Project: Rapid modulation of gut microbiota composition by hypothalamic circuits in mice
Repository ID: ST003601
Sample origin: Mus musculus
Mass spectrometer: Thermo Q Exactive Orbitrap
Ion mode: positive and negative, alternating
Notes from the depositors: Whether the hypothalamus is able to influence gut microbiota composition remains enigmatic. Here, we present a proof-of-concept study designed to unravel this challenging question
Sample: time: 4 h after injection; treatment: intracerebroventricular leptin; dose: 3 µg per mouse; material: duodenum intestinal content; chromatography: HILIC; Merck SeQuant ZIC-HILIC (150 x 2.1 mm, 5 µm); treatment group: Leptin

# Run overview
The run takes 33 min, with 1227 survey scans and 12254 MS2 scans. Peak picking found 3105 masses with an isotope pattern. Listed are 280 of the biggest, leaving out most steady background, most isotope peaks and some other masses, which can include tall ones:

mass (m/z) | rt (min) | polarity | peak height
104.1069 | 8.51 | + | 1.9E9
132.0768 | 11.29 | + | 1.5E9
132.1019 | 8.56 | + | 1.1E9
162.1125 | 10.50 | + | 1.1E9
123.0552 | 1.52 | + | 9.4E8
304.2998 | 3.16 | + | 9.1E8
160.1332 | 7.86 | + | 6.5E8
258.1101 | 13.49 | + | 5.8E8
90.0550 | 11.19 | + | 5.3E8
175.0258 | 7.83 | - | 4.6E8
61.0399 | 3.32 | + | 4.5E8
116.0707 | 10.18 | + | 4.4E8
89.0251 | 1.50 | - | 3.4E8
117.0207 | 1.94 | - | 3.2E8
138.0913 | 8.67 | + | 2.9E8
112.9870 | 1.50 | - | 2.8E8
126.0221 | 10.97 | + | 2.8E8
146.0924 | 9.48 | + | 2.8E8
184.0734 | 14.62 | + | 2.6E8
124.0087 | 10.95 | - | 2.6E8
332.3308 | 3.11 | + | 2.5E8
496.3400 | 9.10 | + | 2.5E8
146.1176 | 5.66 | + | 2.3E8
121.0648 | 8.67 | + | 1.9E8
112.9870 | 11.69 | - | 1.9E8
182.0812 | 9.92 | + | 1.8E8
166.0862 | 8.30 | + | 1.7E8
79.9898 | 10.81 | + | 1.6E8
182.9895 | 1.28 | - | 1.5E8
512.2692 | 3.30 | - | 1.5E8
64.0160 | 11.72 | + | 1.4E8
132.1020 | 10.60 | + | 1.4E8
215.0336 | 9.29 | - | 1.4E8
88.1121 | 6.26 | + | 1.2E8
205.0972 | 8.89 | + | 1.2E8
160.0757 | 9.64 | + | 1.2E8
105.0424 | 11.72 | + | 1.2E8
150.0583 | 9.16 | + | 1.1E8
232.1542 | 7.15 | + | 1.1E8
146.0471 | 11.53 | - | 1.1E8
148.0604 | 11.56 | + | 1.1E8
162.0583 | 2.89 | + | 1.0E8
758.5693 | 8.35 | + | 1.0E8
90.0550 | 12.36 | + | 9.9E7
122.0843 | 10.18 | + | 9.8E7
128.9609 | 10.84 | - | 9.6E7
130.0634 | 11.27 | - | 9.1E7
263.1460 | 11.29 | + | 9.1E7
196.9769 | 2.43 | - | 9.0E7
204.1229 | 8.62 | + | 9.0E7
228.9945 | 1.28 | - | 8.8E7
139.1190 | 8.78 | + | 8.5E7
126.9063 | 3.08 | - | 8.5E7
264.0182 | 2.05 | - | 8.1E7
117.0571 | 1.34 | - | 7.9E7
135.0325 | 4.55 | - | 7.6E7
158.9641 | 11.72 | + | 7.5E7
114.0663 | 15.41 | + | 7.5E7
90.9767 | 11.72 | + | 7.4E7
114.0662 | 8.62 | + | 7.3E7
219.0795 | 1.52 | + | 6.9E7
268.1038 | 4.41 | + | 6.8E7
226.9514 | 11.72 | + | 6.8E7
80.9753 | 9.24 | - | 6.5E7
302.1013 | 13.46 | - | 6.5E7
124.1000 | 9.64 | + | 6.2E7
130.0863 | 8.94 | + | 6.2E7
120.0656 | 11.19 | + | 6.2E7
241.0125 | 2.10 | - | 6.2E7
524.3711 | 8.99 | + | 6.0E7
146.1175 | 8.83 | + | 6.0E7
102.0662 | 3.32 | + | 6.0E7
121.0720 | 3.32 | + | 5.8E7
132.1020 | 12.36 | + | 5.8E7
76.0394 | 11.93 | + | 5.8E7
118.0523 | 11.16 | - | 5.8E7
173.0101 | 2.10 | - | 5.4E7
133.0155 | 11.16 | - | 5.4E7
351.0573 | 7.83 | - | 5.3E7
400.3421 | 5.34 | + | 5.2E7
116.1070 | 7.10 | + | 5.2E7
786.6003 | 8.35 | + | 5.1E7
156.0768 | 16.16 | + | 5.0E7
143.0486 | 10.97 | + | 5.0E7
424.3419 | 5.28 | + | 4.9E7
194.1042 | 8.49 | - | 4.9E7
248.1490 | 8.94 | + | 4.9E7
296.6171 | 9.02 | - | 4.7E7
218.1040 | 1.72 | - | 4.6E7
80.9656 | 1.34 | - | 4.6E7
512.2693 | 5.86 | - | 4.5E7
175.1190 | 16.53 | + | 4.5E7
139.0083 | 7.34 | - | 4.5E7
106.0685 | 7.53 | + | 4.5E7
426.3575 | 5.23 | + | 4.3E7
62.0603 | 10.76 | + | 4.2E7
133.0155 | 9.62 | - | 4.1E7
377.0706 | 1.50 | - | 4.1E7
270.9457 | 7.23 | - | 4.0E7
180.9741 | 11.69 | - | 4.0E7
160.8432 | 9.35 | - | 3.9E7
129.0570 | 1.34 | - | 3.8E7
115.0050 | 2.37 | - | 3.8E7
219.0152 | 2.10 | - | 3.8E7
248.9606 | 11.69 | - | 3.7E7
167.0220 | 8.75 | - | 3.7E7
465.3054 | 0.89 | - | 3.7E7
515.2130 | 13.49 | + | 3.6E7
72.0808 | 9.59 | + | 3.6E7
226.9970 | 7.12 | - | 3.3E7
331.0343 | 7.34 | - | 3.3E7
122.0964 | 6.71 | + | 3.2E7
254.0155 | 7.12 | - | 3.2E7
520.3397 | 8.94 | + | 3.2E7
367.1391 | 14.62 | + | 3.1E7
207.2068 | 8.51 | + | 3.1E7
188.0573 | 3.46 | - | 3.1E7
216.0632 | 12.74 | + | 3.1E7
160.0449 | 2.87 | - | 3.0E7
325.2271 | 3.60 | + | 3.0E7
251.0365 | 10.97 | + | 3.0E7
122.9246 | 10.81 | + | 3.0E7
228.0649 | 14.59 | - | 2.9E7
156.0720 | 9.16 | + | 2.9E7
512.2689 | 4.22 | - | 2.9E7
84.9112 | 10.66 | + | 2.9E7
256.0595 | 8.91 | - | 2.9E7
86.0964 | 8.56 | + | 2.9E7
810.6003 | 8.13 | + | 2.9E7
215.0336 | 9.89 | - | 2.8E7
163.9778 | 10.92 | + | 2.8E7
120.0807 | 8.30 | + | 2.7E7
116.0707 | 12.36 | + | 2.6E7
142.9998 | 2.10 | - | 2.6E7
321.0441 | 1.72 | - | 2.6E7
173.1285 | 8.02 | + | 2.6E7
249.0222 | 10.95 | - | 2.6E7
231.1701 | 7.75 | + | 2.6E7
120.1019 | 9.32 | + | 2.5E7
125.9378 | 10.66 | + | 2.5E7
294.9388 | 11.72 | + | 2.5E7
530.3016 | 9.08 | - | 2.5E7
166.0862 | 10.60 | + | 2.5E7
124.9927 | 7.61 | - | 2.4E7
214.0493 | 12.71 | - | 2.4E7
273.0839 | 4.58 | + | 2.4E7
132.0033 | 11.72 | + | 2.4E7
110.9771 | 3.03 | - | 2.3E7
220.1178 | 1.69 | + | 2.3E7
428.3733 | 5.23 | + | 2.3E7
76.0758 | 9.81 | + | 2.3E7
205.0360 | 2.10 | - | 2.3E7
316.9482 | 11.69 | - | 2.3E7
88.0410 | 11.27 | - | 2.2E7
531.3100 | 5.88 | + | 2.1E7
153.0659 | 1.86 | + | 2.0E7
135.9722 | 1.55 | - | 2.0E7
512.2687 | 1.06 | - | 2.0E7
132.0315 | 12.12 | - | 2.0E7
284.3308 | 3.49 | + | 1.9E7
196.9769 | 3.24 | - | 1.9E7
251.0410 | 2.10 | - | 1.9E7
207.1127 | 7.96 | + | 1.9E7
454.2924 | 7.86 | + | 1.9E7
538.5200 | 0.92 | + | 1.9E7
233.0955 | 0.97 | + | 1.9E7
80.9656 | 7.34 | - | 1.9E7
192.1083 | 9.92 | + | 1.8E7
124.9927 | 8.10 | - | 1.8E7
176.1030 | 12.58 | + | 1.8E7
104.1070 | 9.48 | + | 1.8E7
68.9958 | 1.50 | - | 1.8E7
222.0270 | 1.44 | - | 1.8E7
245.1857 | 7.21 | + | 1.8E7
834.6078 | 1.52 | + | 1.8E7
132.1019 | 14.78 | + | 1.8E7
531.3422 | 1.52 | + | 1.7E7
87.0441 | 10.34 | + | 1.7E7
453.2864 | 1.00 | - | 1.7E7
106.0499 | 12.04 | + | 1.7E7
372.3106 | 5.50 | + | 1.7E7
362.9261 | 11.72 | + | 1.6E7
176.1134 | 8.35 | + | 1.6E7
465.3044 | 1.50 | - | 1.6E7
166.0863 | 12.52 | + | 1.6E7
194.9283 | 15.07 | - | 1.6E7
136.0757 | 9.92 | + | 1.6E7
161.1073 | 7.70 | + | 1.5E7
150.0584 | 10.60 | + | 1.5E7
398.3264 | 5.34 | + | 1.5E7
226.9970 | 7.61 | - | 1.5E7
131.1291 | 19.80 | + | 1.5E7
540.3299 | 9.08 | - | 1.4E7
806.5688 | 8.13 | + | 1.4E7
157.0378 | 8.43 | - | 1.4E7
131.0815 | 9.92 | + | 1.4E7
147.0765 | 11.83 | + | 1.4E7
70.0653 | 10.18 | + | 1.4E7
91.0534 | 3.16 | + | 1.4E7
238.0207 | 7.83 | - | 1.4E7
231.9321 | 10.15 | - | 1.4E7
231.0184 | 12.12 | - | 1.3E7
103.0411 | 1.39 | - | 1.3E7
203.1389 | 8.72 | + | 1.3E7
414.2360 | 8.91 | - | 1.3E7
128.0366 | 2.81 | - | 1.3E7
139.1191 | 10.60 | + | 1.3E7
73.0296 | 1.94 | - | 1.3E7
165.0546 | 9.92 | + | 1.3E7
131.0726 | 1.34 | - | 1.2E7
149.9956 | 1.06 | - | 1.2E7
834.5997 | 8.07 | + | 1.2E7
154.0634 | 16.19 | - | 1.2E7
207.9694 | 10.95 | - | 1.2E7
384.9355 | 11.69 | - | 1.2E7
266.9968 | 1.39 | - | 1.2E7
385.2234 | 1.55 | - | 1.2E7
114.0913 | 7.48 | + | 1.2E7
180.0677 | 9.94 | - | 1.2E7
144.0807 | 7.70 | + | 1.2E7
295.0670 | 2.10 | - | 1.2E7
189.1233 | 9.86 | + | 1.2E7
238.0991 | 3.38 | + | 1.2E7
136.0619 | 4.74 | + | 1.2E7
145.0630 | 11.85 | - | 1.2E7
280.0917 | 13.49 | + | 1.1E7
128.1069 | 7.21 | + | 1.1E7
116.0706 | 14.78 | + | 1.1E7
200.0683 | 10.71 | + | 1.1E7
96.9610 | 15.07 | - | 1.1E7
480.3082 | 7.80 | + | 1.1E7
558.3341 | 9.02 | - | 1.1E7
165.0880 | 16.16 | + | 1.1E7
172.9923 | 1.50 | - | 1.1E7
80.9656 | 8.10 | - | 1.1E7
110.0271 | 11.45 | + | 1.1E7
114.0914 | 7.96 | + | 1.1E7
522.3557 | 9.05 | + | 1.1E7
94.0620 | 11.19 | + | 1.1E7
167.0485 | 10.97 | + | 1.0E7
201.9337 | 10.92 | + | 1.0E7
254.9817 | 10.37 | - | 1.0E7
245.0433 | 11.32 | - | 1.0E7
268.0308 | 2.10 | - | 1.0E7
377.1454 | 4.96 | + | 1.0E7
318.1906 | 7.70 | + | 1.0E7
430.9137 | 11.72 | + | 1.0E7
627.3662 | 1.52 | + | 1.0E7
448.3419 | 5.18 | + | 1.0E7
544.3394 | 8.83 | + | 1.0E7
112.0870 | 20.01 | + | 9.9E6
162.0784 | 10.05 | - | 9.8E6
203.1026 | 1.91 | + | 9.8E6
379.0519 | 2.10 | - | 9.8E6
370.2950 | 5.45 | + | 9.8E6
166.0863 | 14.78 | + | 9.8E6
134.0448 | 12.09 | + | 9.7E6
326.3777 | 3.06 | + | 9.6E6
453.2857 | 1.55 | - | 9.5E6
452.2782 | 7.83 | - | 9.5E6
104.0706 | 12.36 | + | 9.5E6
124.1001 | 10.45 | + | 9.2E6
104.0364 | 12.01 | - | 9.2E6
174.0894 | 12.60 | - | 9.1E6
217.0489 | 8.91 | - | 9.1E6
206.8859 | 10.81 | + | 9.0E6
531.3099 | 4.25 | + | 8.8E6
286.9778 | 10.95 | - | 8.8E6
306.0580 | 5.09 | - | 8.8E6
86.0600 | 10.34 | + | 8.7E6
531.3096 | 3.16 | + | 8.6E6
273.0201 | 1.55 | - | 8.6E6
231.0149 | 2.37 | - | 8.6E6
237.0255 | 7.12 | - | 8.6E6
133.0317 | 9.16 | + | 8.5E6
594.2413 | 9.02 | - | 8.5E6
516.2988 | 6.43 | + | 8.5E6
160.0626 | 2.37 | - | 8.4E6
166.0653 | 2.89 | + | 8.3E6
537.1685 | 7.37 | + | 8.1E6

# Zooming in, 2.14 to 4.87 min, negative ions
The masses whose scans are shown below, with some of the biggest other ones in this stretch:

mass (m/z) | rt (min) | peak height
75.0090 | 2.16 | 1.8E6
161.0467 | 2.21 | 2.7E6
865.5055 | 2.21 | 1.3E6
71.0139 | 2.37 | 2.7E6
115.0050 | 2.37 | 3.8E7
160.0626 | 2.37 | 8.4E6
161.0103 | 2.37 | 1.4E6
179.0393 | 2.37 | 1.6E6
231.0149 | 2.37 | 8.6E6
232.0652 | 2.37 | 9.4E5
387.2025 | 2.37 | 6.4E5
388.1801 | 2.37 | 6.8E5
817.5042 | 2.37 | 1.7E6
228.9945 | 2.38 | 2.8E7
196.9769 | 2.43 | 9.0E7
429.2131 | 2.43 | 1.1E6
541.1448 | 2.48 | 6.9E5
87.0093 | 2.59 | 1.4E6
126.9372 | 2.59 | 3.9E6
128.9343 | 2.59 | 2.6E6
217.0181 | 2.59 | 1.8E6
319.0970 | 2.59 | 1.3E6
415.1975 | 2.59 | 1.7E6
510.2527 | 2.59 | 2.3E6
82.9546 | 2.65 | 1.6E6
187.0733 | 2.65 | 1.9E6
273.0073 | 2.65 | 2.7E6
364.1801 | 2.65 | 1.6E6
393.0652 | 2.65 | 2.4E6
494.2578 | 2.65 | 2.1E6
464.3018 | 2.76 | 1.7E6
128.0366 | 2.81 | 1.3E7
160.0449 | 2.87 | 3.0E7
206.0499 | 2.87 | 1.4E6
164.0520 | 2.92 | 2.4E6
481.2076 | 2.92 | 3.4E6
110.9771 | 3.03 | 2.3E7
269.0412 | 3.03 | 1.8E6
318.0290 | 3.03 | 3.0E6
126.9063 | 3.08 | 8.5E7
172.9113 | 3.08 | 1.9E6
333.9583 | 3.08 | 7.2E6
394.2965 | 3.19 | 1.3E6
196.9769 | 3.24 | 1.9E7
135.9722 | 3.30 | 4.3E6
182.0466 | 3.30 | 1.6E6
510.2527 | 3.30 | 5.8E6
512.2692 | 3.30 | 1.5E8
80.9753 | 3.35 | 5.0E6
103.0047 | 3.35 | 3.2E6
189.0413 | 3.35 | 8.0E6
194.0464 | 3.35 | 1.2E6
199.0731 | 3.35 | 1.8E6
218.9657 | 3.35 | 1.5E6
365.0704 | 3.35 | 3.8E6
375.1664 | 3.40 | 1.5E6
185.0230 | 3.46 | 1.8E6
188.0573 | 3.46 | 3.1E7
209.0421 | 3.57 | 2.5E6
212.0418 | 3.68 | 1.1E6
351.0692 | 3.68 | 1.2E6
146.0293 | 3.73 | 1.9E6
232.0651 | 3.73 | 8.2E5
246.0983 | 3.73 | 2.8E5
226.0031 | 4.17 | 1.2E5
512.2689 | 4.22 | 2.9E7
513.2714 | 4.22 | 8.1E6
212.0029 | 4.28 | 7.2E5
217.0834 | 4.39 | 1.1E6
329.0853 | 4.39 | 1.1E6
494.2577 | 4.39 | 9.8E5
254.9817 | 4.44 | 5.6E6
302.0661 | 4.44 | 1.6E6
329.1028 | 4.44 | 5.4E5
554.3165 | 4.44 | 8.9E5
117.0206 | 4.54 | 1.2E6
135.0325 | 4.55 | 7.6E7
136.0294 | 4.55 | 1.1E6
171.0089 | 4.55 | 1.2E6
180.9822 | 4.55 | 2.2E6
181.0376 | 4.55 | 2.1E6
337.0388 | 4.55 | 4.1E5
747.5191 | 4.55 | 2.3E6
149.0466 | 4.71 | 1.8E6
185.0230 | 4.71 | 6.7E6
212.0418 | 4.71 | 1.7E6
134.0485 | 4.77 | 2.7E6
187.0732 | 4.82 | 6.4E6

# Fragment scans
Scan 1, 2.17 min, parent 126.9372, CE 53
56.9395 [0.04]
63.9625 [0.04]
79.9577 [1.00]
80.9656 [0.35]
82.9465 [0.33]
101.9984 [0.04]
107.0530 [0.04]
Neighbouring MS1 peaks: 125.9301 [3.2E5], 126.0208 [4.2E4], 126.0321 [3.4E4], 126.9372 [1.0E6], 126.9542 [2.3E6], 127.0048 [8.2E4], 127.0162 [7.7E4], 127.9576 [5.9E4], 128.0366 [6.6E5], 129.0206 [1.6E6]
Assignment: Likely inorganic or metal-containing ion. (p = 0.80) The spectrum may be mixed.

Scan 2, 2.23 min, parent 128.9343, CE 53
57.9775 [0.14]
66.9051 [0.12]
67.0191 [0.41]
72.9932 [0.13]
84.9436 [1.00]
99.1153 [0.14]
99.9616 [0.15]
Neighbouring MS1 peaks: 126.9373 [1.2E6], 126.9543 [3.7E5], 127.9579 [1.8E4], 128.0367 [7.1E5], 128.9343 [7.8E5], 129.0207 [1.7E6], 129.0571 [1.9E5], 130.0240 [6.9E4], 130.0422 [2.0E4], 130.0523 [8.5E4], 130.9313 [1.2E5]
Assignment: Likely inorganic or metal-containing ion. (p = 0.65) The spectrum may be mixed.

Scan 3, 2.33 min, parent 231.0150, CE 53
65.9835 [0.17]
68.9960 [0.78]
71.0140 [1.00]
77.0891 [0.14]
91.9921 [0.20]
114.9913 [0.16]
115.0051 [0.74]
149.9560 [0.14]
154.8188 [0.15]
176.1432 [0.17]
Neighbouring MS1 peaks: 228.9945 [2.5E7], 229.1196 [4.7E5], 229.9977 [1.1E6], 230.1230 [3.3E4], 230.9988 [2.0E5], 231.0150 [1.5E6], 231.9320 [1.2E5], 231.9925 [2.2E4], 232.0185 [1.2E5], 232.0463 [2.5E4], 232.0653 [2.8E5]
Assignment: Tentative composition C8H7O8-. Much of the strong signal is not assigned to this ion.

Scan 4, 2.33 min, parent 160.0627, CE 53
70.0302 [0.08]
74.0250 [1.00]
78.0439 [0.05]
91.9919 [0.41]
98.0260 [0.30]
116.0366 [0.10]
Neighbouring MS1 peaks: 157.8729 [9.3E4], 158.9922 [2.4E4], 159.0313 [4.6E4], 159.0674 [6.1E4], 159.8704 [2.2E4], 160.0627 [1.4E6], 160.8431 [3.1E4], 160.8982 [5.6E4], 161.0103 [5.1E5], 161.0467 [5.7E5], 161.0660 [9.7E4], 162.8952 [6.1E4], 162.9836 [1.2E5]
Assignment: Low-mass fragments fit 74.0250 C2H4NO2-, 70.0302 C3H4NO-. Commonly read as 74.0250 (glycinate), though other structures fit. Formula: undetermined. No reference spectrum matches.

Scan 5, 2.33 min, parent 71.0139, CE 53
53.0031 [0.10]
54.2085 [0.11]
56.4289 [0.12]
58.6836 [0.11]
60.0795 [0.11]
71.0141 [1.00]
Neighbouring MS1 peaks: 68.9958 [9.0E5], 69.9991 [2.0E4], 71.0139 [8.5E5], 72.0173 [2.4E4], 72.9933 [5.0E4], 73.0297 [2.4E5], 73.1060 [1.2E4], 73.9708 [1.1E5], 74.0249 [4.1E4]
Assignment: Comes out with scan 3, whose fragments include this mass, so it may be a piece formed before the scan. From this scan alone: Composition C3H3O2-; not identified further. May be an in-source fragment.

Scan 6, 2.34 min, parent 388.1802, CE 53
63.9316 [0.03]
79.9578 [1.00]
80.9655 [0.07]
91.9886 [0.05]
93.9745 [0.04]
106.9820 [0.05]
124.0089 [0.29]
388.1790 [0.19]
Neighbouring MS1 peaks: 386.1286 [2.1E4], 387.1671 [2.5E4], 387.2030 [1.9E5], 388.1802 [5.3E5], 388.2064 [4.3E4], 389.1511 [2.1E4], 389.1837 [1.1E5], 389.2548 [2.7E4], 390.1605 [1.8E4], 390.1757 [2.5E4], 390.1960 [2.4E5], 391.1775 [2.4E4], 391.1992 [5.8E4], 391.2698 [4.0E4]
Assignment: Formula candidates: C18H30NO6S- 0.17. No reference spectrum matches.

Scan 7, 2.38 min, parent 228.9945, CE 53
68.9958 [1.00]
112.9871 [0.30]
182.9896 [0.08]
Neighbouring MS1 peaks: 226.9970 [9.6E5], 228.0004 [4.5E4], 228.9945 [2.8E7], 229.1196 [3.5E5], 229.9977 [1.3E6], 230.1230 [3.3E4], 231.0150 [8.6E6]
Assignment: Tentative composition C4H3F6O4-. (p = 0.84).
Peaks:
- 68.9958: CF3-
- 182.9896: C3HF6O2- (loss of CH2O2)

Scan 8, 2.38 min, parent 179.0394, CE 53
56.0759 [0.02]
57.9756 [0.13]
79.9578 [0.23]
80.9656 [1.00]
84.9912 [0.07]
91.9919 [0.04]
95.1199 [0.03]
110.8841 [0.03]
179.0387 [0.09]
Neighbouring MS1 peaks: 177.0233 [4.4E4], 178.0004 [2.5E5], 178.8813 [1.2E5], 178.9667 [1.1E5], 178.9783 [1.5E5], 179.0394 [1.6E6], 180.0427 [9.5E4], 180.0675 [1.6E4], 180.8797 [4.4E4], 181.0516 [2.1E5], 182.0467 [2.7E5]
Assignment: Likely inorganic or metal-containing ion. (p = 0.80)

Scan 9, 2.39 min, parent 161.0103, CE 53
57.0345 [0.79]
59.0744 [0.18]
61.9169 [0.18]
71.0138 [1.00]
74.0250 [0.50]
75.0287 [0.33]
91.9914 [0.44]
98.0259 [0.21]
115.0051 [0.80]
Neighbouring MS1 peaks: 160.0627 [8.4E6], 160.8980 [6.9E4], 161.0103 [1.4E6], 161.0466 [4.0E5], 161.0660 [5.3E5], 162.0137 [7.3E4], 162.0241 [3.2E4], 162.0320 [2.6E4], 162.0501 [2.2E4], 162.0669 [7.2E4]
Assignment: Losses from the precursor: CH2O2 to 115.0051. Low-mass fragments fit 71.0138 C3H3O2-, 57.0345 C3H5O-. Formula: undetermined. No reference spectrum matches.

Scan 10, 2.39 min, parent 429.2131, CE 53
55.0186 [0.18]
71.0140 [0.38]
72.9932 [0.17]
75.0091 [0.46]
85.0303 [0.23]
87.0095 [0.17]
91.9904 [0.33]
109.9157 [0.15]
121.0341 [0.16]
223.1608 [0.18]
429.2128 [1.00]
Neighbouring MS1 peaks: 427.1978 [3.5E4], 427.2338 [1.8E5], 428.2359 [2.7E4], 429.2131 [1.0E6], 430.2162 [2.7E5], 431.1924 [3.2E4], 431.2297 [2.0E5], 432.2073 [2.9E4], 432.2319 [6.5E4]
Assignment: Ion C21H33O9-, likely [M-H]- of C21H34O9; structure open. (p = 0.87).
Peaks:
- 55.0186: C3H3O-
- 71.0140: C3H3O2-
- 72.9932: C2HO3-
- 75.0091: C2H3O3-
- 85.0303: C4H5O2-
- 87.0095: C3H3O3-
- 429.2128: C21H33O9- (precursor)

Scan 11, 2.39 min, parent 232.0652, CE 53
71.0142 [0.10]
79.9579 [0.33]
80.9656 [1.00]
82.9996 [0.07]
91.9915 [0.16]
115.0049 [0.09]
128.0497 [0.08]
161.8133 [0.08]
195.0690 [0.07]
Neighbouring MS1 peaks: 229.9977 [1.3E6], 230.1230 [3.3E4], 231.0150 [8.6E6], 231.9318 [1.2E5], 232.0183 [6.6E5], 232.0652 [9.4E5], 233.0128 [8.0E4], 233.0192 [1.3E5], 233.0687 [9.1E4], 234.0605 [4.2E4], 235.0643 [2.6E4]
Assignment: Formula candidates: C9H14NO4S- 0.72. Top candidate: [M-H]- of C9H15NO4S. If C9H14NO4S-: fragment formulas: 80.9656 HO3S-, 71.0142 C3H3O2-. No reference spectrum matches.

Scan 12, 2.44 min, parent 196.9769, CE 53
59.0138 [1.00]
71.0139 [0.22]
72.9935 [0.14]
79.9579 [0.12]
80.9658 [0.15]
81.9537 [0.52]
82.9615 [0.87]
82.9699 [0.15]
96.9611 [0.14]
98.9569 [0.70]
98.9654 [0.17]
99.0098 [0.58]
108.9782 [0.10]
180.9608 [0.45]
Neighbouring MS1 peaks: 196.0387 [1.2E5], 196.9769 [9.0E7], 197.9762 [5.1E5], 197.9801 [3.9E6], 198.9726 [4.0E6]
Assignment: Low-mass fragments fit 72.9935 C2HO3-, 71.0139 C3H3O2-, 59.0138 C2H3O2-. Formula: undetermined. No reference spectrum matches.

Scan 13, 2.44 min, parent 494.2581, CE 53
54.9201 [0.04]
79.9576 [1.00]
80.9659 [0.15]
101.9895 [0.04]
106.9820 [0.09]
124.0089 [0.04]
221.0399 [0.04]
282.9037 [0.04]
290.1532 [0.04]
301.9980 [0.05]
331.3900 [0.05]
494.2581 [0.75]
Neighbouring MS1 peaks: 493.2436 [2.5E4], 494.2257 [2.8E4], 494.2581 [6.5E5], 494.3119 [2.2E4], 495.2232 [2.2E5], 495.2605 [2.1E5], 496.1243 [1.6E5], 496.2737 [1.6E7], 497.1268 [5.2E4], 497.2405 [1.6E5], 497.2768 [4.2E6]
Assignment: Ion C26H40NO6S-, likely [M-H]- of C26H41NO6S; structure open. (p = 0.86). Class: Steroids and steroid derivatives.
Peaks:
- 80.9659: HO3S-
- 494.2581: C26H40NO6S- (precursor)
Ranked candidates for C26H41NO6S [M-H]-:
- 6% CC(=CCC(=O)NCCS(=O)(=O)O)C1CCC2C3C(O)CC4CC(=O)CCC4(C)C3CCC12C
- 4% CC(CCC(=O)NCCS(=O)(=O)O)C1CCC2C3C=CC4CC(=O)CCC4(C)C3CC(O)C12C (in silico)
- 90% something else

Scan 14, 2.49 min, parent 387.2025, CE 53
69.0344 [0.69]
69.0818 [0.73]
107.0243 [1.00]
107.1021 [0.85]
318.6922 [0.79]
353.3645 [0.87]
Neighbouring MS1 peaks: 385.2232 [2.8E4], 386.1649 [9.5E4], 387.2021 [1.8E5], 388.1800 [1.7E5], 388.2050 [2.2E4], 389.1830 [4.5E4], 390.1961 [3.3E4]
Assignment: Composition C19H31O8-; not identified further. This scan alone may not settle the call. Much of the strong signal is not assigned to this ion.

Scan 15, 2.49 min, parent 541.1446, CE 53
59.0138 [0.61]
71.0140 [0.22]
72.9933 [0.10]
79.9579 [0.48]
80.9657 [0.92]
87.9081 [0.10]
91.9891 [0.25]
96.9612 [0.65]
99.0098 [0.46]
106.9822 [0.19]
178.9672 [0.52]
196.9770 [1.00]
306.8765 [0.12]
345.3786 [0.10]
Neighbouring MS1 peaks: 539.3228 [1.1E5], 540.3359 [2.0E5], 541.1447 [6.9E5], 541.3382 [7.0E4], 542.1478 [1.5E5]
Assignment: Low-mass fragments fit 72.9933 C2HO3-, 71.0140 C3H3O2-, 59.0138 C2H3O2-. Formula: undetermined. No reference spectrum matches.

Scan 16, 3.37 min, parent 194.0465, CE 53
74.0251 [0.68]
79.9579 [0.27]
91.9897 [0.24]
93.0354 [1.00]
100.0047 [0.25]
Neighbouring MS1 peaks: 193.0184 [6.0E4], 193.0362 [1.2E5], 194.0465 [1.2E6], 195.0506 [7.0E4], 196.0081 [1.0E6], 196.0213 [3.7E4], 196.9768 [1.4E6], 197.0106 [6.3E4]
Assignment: Composition C9H8NO4-; not identified further. (p = 0.98). Class: Carboxylic acids and derivatives.
Peaks:
- 74.0251: C2H4NO2-
- 93.0354: C6H5O-
- 100.0047: C3H2NO3- (loss of C6H6O)

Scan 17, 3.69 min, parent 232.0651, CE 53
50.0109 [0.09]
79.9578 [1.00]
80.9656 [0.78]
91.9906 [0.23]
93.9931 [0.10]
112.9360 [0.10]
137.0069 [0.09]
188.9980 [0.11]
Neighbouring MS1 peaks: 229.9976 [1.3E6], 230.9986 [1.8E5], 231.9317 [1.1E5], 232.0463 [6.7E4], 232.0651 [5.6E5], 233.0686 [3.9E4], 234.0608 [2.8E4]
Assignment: Level 4: C9H15NO4S | [M-H]-.
Peaks:
- 80.9656: HO3S-
- 93.9931: C4NO2-
- 137.0069: C7H5OS-

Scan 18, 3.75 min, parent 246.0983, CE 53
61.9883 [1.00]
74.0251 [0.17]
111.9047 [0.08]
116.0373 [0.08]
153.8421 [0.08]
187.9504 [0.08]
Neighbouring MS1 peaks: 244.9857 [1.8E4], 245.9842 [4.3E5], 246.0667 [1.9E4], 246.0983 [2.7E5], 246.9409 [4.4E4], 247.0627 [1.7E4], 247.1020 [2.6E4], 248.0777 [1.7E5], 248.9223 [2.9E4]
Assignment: Composition C10H16NO6-; not identified further. (p = 0.93).
Peaks:
- 74.0251: C2H4NO2-

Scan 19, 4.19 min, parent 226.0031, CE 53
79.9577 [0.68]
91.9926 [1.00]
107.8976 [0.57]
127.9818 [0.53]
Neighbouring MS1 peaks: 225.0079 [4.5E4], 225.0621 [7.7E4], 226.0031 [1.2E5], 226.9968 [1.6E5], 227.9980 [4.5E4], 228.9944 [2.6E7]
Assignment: Likely inorganic or metal-containing ion. (p = 0.65)

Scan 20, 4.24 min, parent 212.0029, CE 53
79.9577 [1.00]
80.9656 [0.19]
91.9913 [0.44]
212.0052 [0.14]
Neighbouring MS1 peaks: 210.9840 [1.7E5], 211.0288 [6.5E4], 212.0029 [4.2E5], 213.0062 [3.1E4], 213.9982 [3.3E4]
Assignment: Likely inorganic or metal-containing ion. (p = 0.80)

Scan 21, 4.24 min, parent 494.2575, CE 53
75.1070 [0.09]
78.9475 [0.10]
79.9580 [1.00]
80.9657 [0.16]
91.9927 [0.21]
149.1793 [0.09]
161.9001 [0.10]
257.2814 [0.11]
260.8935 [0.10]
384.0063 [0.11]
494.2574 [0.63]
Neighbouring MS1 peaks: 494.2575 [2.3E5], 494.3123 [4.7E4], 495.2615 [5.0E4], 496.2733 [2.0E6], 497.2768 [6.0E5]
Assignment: Tentative composition C26H40NO6S-. Another ion of the same compound would help confirm this. (p = 0.90).
Peaks:
- 80.9657: HO3S-
- 494.2574: C26H40NO6S- (precursor)

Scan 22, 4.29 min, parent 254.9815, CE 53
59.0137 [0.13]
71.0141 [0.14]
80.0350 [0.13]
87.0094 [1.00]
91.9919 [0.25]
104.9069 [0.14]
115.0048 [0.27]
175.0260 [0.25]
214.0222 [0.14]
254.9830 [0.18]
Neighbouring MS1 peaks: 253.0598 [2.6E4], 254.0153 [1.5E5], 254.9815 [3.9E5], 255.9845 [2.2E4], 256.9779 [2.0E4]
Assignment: Tentatively Ascorbic Acid 2-Sulfate, O=S(=O)(O)Oc1c(O)oc(C(O)CO)c1O or a related isomer (C6H8O9S, [M-H]-). This scan alone may not settle the call. (p = 0.53).
Peaks:
- 59.0137: C2H3O2-
- 71.0141: C3H3O2-
- 87.0094: C3H3O3-
- 254.9830: C6H7O9S- (precursor)
Ranked candidates for C6H8O9S [M-H]-:
- 37% Ascorbic Acid 2-Sulfate, O=S(=O)(O)Oc1c(O)oc(C(O)CO)c1O
- 63% something else

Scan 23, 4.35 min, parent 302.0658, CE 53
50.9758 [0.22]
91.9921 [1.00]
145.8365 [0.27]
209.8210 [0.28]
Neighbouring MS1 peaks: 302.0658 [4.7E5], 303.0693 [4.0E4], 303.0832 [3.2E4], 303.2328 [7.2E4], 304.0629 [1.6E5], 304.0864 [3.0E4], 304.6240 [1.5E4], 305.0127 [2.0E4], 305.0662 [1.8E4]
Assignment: Likely inorganic or metal-containing ion. (p = 0.65)

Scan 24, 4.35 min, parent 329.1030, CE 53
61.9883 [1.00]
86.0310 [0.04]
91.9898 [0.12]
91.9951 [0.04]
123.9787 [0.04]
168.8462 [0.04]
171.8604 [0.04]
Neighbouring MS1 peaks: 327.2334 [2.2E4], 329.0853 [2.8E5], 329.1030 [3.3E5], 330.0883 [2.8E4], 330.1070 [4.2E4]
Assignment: Tentative composition C18H17O6-. This scan alone may not settle the call. Much of the strong signal is not assigned to this ion.

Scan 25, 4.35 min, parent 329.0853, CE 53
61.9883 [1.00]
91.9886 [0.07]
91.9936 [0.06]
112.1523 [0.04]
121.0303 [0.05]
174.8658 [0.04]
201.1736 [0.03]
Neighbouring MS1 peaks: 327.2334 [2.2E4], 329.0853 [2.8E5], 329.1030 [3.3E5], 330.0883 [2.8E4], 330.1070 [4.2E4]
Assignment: Formula: undetermined. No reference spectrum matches. The spectrum may be mixed.

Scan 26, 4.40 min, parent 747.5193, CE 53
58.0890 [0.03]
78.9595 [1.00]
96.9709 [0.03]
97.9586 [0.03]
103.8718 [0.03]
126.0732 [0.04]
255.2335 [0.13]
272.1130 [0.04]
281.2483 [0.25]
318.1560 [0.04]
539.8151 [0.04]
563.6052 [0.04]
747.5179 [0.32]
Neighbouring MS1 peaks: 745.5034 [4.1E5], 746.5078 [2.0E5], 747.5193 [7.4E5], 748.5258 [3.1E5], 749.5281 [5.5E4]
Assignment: Probably PA 36:1, C39H75O8P, as [M+HCOO]-. This scan alone may not settle the call. (p = 0.75).
Peaks:
- 78.9595: O3P-
- 255.2335: C16H31O2-
- 281.2483: C18H33O2-
- 747.5179: C40H76O10P- (precursor)

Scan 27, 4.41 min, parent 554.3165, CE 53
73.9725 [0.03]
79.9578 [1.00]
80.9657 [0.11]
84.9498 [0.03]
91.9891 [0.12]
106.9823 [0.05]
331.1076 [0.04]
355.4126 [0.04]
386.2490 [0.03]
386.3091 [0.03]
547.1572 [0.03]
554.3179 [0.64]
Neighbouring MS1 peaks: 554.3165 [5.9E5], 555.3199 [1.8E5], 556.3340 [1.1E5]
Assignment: Ion C29H48NO7S-, likely [M-H]- of C29H49NO7S; structure open. (p = 0.83). Class: Steroids and steroid derivatives. This scan alone may not settle the call.
Peaks:
- 80.9657: HO3S-
- 554.3179: C29H48NO7S- (precursor)

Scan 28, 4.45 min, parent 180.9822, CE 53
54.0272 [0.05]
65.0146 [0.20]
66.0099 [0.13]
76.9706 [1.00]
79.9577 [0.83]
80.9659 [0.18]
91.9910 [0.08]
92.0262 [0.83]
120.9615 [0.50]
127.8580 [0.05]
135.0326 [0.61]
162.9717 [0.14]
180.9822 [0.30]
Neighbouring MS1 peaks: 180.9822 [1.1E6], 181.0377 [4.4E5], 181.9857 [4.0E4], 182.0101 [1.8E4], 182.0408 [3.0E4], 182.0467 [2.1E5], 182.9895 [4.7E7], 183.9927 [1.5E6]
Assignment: Likely inorganic or metal-containing ion. (p = 0.80)

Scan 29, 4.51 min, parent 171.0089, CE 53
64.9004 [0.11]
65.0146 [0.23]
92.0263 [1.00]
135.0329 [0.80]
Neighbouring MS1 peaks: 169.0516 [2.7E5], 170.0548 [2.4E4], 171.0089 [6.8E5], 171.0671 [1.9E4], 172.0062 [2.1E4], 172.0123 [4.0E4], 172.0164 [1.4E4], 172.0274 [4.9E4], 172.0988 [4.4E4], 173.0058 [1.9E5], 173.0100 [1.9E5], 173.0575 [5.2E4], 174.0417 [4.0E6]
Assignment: Ion C5H4ClN4O-, likely [M-H]- of C5H5ClN4O; structure open. (p = 0.76).
Peaks:
- 65.0146: C3HN2-
- 92.0263: C4H2N3- (loss of CH2ClNO)
Ranked candidates for C5H5ClN4O [M-H]-:
- 12% 6-amino-2-chloropyrimidine-4-carboxamide, NC(=O)c1cc(N)nc(Cl)n1
- 88% something else

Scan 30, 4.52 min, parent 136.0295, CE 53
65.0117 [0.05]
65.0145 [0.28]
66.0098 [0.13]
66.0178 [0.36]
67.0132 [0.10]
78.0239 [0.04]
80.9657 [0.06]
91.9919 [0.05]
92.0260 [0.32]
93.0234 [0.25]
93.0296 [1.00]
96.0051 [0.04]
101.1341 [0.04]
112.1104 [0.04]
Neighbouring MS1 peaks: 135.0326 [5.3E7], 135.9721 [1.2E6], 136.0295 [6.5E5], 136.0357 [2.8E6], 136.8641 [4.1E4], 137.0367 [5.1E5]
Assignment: Formula: undetermined. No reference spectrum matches. The spectrum may be mixed.

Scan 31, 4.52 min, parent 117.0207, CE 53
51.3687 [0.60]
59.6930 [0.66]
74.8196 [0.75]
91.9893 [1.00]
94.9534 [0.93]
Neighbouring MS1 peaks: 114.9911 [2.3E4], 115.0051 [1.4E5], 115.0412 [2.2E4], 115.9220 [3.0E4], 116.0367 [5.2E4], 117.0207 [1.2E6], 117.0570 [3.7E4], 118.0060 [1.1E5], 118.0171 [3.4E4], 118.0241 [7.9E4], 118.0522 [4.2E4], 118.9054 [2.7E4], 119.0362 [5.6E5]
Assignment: Tentative composition C5HN4-. Another ion of the same compound would help confirm this. Much of the strong signal is not assigned to this ion.

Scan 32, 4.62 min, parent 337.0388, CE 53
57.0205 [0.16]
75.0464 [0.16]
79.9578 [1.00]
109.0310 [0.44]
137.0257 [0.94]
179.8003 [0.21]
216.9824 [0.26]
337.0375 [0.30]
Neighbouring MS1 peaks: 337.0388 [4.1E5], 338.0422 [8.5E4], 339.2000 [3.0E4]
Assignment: Ion C15H13O7S-, likely [M-H]- of C15H14O7S; structure open.

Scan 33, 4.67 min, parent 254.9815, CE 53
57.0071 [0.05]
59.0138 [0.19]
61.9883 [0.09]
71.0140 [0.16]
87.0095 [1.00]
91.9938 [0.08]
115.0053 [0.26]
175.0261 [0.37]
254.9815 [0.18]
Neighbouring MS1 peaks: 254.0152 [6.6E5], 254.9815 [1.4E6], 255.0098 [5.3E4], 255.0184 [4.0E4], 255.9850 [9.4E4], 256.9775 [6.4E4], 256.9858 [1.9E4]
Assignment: Ion C6H7O9S-, likely [M-H]- of C6H8O9S; structure open. (p = 0.97).
Peaks:
- 59.0138: C2H3O2-
- 71.0140: C3H3O2-
- 87.0095: C3H3O3-
- 254.9815: C6H7O9S- (precursor)
Ranked candidates for C6H8O9S [M-H]-:
- 43% ascorbic acid 2-sulfate, O=C1OC(C(O)CO)C(O)=C1OS(=O)(=O)O
- 20% Ascorbic acid 3-sulfate, O=C1OC(C(O)CO)C(OS(=O)(=O)O)=C1O
- 37% something else

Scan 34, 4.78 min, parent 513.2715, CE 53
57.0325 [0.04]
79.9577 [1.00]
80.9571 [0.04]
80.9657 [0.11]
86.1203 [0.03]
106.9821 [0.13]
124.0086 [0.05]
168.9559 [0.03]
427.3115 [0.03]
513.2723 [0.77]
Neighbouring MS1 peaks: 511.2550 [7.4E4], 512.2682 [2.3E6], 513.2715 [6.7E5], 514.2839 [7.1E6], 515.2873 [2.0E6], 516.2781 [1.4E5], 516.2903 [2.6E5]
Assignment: Ion C26H42NO7S-, likely [M-H]- of C26H43NO7S; structure open. (p = 0.85) Class: Steroids and steroid derivatives. The selected precursor is its M+1 isotope peak.

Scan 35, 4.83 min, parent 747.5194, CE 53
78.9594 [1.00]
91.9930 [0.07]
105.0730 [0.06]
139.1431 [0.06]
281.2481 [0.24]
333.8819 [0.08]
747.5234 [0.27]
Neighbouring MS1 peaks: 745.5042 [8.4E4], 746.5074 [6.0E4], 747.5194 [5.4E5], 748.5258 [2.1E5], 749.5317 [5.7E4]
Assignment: Formula candidates: C40H76O10P- 0.38. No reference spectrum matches.

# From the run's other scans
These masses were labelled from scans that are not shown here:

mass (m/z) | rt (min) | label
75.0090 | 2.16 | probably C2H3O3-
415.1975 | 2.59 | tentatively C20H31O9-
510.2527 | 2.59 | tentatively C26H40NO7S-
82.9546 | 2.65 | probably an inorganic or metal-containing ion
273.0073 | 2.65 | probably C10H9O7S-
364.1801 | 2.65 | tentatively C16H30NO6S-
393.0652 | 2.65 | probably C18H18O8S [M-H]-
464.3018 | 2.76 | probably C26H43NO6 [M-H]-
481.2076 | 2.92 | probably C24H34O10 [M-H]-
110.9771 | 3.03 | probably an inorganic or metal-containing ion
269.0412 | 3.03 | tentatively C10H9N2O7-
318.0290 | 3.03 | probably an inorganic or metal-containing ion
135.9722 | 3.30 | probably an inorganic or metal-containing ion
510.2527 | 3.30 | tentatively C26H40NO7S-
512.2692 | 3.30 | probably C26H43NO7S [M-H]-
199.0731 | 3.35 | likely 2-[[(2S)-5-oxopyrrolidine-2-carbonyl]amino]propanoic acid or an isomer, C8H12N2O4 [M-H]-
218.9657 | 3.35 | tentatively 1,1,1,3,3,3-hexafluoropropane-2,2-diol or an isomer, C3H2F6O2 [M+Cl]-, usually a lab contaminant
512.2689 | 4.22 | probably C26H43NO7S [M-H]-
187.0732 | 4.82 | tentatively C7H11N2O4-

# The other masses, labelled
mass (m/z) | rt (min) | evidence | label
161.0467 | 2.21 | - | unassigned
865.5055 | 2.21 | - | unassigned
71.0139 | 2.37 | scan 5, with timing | C3H3O2-, probably an in-source fragment of the molecule that gives 231.0149 (tentatively C8H7O8-)
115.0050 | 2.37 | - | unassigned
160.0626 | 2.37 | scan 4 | unassigned
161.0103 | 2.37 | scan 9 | unassigned
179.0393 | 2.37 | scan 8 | probably an inorganic or metal-containing ion
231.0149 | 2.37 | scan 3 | tentatively C8H7O8- (the spectrum may be mixed)
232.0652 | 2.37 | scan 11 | unassigned
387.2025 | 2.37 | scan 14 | probably C19H31O8- (the spectrum may be mixed)
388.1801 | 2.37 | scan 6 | unassigned
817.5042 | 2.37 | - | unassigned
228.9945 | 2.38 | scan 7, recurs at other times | tentatively C4H3F6O4- (perhaps background, or a peak's tail)
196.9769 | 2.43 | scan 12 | unassigned
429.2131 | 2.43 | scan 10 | probably C21H34O9 [M-H]-
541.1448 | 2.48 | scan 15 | unassigned
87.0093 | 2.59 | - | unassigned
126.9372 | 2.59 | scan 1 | probably an inorganic or metal-containing ion
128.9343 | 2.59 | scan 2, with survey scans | probably an isotope peak of 126.9372
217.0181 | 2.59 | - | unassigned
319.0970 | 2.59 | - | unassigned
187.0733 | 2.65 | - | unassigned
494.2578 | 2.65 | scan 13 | probably C26H41NO6S [M-H]-
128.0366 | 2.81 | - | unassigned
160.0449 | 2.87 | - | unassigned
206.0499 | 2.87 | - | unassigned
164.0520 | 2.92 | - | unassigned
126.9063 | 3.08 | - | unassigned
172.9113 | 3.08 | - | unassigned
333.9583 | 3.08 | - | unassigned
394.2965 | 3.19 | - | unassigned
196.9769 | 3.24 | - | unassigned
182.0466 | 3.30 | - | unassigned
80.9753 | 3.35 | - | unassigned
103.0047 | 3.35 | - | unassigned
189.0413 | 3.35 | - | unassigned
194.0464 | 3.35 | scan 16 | C9H8NO4-
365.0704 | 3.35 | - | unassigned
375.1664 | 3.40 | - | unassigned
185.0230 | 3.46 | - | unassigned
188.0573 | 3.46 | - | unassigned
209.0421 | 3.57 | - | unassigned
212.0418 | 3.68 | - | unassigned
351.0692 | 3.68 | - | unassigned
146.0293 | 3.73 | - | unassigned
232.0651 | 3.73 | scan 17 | probably C9H15NO4S [M-H]-
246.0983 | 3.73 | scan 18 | C10H16NO6-
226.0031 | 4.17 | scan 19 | probably an inorganic or metal-containing ion
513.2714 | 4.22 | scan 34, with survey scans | probably an isotope peak of 512.2689
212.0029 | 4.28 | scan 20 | probably an inorganic or metal-containing ion
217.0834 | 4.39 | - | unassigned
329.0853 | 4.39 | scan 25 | unassigned
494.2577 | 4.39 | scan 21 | tentatively C26H40NO6S-
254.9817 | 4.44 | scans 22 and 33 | tentatively Ascorbic Acid 2-Sulfate or an isomer, C6H8O9S [M-H]-
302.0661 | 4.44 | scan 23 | probably an inorganic or metal-containing ion
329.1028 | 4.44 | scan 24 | tentatively C18H17O6- (the spectrum may be mixed)
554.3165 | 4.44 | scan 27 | probably C29H49NO7S [M-H]-
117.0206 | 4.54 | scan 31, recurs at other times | tentatively C5HN4- (the spectrum may be mixed) (perhaps background, or a peak's tail)
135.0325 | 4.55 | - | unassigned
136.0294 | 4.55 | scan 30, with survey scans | probably an isotope peak of 135.0325
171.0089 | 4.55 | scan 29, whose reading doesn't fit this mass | unassigned
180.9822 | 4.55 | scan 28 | probably an inorganic or metal-containing ion
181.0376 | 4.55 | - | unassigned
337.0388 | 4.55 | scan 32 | probably C15H14O7S [M-H]-
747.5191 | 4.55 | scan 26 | likely PA 36:1, C39H75O8P [M+HCOO]-
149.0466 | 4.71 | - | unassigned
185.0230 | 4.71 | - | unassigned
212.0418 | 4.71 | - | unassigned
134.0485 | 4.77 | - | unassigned